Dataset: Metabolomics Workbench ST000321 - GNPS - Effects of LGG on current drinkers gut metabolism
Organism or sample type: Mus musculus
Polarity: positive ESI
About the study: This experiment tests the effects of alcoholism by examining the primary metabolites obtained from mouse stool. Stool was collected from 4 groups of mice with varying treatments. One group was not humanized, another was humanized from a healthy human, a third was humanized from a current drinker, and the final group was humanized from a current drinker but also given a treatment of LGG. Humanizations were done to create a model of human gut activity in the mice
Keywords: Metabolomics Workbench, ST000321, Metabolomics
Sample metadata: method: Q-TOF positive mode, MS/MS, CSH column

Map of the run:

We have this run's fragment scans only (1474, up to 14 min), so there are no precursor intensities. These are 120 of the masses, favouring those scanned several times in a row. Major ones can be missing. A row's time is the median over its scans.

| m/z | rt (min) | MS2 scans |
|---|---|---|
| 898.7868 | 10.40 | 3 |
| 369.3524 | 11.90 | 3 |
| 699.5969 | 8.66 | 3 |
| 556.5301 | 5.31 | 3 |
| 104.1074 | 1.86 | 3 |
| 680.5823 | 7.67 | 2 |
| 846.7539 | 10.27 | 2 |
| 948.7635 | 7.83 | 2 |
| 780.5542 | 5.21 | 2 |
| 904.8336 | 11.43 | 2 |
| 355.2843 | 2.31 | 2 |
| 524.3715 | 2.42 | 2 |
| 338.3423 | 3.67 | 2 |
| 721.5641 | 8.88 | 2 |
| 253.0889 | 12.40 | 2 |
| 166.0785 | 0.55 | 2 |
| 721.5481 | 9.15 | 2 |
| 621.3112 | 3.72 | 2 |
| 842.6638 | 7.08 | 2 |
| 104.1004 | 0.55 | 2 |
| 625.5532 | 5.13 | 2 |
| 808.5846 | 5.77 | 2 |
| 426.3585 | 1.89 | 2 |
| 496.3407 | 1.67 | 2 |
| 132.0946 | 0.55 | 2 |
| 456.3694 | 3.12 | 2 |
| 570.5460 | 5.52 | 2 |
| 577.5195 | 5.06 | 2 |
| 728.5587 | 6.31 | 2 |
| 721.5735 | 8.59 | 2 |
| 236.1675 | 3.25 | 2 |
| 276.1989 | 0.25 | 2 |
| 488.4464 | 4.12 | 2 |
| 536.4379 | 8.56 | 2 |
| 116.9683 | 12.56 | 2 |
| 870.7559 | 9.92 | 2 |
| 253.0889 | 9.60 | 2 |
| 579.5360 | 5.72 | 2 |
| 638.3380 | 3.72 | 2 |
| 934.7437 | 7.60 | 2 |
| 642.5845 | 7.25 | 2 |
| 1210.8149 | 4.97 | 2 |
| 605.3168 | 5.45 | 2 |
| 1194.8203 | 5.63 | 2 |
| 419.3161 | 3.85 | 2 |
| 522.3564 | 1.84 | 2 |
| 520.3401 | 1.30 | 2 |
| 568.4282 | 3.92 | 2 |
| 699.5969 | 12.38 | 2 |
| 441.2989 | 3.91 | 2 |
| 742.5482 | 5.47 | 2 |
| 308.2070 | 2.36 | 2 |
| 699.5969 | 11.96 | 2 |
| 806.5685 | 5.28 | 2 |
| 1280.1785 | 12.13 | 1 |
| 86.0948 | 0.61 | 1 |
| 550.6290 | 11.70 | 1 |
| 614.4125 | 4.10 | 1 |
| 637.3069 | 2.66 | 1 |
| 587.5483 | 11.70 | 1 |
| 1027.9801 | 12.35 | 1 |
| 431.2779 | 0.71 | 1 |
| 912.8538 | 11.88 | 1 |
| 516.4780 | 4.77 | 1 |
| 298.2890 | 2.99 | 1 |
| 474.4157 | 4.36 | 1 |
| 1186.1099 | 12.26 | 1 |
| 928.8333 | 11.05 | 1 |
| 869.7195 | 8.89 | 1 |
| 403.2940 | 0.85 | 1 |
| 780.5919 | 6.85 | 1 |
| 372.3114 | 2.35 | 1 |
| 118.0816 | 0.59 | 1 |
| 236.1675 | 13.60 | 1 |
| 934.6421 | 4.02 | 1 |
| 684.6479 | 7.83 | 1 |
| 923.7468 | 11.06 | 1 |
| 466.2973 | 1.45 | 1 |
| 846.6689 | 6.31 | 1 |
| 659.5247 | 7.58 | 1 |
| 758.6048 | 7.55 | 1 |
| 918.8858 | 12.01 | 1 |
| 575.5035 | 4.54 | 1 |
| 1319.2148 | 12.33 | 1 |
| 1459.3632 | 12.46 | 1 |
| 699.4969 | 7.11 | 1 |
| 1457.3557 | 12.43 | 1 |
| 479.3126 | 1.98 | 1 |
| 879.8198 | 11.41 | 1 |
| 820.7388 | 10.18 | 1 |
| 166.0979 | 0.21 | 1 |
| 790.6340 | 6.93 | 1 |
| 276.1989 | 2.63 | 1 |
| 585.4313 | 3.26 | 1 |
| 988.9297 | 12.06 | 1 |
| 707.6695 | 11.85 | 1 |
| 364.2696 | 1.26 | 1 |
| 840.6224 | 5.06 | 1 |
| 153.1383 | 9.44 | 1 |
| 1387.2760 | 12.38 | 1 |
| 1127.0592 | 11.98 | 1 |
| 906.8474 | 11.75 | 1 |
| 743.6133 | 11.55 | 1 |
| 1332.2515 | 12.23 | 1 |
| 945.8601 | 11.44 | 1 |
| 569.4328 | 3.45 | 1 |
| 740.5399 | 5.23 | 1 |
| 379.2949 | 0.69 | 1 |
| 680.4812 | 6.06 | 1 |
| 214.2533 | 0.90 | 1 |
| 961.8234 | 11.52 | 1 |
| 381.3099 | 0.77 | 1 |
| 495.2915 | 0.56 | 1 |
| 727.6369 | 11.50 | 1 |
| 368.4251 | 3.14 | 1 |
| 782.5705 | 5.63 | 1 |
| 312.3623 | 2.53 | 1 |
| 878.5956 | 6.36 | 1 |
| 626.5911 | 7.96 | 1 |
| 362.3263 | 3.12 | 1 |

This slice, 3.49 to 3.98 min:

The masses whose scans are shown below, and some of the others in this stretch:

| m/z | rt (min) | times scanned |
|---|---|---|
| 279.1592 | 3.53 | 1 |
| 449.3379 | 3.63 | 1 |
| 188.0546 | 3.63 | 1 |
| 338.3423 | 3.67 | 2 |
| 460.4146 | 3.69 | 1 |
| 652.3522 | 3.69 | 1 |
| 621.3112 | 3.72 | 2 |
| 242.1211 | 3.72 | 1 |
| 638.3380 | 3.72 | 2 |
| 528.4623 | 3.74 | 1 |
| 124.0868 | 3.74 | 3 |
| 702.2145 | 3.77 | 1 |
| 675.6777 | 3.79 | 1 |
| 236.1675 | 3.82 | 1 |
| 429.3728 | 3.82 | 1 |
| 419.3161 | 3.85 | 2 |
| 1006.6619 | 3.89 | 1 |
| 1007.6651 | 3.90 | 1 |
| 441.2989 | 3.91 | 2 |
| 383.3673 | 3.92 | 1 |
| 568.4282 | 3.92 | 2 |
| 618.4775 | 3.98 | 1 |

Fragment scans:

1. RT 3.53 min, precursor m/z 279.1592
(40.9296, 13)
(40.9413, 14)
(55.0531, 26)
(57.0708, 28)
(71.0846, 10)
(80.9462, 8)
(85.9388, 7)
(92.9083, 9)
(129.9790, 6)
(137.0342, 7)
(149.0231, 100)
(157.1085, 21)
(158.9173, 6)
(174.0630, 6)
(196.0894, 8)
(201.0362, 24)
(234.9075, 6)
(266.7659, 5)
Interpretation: Ion formula C16H23O4+; adduct and structure open.

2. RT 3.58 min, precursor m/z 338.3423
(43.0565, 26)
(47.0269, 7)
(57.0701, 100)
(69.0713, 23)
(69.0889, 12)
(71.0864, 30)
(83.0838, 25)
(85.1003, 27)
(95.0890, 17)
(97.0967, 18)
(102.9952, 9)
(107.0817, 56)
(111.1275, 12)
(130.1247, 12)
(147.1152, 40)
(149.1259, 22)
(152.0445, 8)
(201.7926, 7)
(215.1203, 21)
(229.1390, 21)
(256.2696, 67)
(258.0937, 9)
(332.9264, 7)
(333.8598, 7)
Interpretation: Small ions: 85.1003 C6H13+, 57.0701 C4H9+.

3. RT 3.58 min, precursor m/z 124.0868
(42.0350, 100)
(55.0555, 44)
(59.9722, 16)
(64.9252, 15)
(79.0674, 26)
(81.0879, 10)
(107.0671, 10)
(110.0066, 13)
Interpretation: Tentative composition C6H10N3+. This scan alone may not settle the call.

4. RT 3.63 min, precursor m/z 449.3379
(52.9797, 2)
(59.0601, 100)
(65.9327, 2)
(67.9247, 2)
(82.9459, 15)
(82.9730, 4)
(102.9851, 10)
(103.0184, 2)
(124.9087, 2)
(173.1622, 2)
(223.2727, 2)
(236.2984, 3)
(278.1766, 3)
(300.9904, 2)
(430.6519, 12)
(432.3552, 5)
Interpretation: Tentative composition C26H45N2O4+. (p = 0.69).
Peak assignments: m/z 59.0601 C2H7N2+

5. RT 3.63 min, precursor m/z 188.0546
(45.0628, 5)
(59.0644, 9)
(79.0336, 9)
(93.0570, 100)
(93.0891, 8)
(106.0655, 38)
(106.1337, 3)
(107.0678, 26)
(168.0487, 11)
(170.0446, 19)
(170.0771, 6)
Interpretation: Losses from the precursor: H2O to 170.0446, HF to 168.0487.

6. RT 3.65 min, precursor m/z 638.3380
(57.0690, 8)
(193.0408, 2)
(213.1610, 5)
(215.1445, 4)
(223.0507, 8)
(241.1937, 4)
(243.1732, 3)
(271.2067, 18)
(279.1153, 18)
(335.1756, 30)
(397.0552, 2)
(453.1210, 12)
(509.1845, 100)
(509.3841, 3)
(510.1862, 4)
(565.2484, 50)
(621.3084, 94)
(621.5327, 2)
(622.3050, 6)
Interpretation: Tentative composition C33H54NO7P2+. (p = 0.59).
Peak assignments: m/z 622.3050 C32H50NO7P2+ (CH4 lost); m/z 621.3084 C33H51O7P2+ (NH3 lost); m/z 565.2484 C29H43O7P2+ (C4H11N lost); m/z 509.1845 C25H35O7P2+ (C8H19N lost); m/z 453.1210 C21H27O7P2+ (C12H27N lost); m/z 279.1153 C22H15+; m/z 241.1937 C18H25+; m/z 223.0507 C11H12O3P+; m/z 57.0690 C4H9+
Chance of each structure for C33H50O7P2 [M+NH4]+: CC(C)(C)c1ccc(OP2OCC3(CO2)COP(=O)(Oc2ccc(C(C)(C)C)cc2C(C)(C)C)OC3)c(C(C)(C)C)c1, p=0.39; not listed, p=0.61

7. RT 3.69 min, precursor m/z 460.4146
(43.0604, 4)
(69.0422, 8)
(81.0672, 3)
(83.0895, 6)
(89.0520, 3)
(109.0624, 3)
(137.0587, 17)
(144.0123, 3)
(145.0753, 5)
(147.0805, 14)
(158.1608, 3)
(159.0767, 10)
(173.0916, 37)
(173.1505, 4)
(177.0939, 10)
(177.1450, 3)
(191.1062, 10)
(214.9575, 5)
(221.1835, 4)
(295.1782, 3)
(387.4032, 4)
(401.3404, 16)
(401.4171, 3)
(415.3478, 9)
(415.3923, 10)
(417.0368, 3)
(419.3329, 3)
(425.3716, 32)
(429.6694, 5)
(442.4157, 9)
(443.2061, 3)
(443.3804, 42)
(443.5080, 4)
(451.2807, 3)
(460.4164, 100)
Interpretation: Tentative composition C30H54NO2+. This scan alone may not settle the call.

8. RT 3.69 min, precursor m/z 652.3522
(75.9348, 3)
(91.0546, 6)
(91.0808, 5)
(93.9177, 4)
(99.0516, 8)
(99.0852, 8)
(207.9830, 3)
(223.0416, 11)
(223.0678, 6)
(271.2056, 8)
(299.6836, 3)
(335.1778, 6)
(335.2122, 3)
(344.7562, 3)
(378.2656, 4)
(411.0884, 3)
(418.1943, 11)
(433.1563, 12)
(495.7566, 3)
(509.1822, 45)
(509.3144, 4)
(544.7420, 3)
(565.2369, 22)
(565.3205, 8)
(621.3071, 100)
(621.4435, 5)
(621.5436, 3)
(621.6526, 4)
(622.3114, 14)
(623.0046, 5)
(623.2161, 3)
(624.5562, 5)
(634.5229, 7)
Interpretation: Losses from the precursor: CH5N to 621.3071. Small ions: 91.0546 C7H7+.

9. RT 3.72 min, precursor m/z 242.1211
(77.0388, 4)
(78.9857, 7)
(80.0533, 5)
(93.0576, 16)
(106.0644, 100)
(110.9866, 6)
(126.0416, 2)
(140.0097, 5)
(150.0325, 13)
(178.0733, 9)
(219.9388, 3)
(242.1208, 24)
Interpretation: Small ions: 106.0644 C7H8N+. Tentative formulas, best first: C12H20NO2S+ 0.14.

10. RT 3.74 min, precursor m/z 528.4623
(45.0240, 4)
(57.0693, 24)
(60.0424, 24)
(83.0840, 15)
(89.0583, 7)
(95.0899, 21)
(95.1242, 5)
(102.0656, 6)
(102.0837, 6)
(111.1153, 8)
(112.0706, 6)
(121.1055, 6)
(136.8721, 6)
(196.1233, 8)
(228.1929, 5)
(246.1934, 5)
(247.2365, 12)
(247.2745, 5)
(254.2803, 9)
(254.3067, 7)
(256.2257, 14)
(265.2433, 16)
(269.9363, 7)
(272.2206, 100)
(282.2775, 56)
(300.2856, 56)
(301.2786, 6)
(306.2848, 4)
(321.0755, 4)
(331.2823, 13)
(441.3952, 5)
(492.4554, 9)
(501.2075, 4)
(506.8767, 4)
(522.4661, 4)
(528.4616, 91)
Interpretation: Tentative composition C31H62NO5+. (p = 0.80).
Peak assignments: m/z 528.4616 C31H62NO5+ precursor; m/z 331.2823 C19H39O4+ (C12H23NO lost); m/z 282.2775 C18H36NO+; m/z 272.2206 C15H30NO3+; m/z 256.2257 C15H30NO2+; m/z 57.0693 C4H9+

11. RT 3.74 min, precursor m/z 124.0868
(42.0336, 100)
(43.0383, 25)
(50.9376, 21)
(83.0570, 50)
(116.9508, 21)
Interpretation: Ion formula C6H10N3+; adduct and structure open.

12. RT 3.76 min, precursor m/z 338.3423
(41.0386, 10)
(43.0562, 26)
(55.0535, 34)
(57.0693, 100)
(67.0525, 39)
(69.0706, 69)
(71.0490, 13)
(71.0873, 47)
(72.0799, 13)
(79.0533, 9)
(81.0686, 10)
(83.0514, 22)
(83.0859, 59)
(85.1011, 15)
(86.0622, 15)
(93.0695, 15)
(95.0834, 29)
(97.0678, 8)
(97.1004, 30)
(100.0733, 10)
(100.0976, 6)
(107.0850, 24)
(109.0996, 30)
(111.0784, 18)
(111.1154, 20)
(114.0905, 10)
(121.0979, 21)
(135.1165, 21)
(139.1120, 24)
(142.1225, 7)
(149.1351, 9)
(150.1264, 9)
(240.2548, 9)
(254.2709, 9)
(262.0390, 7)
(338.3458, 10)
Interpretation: Likely formula C22H43NO ([M+H]+, ion C22H44NO+). This scan alone may not settle the call. (p = 0.86).
Peak assignments: m/z 142.1225 C8H16NO+ (C14H28 lost); m/z 139.1120 C9H15O+ (C13H29N lost); m/z 135.1165 C10H15+; m/z 114.0905 C6H12NO+; m/z 107.0850 C8H11+; m/z 97.1004 C7H13+; m/z 93.0695 C7H9+; m/z 85.1011 C6H13+; m/z 83.0859 C6H11+; m/z 79.0533 C6H7+; m/z 72.0799 C4H10N+; m/z 71.0490 C4H7O+; m/z 69.0706 C5H9+; m/z 57.0693 C4H9+; m/z 55.0535 C4H7+; m/z 41.0386 C3H5+

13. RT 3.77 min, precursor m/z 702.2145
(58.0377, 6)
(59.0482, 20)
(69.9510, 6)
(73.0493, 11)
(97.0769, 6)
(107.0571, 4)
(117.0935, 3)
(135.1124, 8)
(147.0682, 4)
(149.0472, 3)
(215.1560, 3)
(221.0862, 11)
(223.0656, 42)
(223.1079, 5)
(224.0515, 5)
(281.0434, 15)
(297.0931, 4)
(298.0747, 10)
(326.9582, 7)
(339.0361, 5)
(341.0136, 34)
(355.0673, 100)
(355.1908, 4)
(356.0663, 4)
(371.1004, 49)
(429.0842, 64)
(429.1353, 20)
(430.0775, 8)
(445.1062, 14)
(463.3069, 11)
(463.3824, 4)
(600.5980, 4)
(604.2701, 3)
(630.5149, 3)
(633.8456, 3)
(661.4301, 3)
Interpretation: Likely siloxane background ion. This scan alone may not settle the call. (p = 0.93)

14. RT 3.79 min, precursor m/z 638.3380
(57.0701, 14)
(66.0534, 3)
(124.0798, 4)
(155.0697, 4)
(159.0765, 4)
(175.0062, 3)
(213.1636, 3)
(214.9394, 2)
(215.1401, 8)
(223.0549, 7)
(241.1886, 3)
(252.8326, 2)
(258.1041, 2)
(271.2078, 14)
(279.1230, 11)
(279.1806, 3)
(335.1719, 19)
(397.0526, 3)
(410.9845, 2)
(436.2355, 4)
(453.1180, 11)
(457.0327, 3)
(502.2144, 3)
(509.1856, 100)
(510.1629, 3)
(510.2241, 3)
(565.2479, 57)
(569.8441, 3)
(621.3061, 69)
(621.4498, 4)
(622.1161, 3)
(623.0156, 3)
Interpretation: Tentative composition C33H54NO7P2+. (p = 0.59).
Peak assignments: m/z 621.3061 C33H51O7P2+ (NH3 lost); m/z 565.2479 C29H43O7P2+ (C4H11N lost); m/z 509.1856 C25H35O7P2+ (C8H19N lost); m/z 436.2355 C20H40NO5P2+; m/z 155.0697 C8H11O3+; m/z 57.0701 C4H9+
Chance of each structure for C33H50O7P2 [M+NH4]+: CC(C)(C)c1ccc(OP2OCC3(CO2)COP(=O)(Oc2ccc(C(C)(C)C)cc2C(C)(C)C)OC3)c(C(C)(C)C)c1, p=0.39; not listed, p=0.61

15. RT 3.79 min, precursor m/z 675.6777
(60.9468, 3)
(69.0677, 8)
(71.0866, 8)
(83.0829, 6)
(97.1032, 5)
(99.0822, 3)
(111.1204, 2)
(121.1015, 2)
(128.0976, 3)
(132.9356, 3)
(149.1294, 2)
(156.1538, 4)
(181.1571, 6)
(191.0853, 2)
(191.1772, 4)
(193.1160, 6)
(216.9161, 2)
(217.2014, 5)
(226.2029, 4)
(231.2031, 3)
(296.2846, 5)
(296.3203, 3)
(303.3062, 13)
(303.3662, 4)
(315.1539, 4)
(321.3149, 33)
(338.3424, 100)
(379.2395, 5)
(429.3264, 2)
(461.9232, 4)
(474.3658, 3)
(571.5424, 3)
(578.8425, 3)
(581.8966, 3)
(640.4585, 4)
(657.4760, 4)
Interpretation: Tentative composition C44H87N2O2+. (p = 0.76).
Peak assignments: m/z 338.3424 C22H44NO+; m/z 321.3149 C22H41O+

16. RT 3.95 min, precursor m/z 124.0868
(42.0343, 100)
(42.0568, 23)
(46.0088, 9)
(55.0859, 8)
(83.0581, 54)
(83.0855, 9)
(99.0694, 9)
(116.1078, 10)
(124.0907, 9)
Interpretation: Tentative composition C6H10N3+. (p = 0.82). Likely class: Organonitrogen compounds.
Peak assignments: m/z 42.0343 C2H4N+ (C4H6N2 lost)

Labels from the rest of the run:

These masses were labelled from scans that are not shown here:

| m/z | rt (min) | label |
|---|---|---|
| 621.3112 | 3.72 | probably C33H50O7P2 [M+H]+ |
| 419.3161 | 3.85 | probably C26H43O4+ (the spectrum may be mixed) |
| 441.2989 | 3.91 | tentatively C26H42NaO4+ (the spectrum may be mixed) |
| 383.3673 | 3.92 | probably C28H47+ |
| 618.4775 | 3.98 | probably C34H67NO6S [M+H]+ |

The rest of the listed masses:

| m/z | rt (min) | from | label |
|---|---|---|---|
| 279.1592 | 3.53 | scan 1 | probably C16H23O4+ |
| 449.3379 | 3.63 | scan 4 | tentatively C26H45N2O4+ |
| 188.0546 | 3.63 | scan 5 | unknown |
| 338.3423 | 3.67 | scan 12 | probably C22H43NO [M+H]+ |
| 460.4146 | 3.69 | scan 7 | tentatively C30H54NO2+ |
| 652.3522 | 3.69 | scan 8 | unknown |
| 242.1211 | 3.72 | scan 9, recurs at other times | unknown (perhaps background, or a peak's tail) |
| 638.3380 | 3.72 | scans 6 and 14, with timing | probably [M+NH4]+ of the molecule that gives 621.3112 (C33H50O7P2) |
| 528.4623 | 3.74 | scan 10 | tentatively C31H62NO5+ |
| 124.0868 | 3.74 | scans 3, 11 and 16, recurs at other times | tentatively C6H10N3+ (perhaps background, or a peak's tail) |
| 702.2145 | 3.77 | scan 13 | probably a siloxane background ion |
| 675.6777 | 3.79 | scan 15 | tentatively C44H87N2O2+ |
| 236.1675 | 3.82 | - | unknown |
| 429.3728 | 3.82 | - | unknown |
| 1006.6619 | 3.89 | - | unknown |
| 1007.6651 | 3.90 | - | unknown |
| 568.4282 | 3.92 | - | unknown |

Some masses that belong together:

- At 3.72 min, 2 masses probably come from one molecule, C33H50O7P2: 621.3112 [M+H]+ and 638.3380 [M+NH4]+.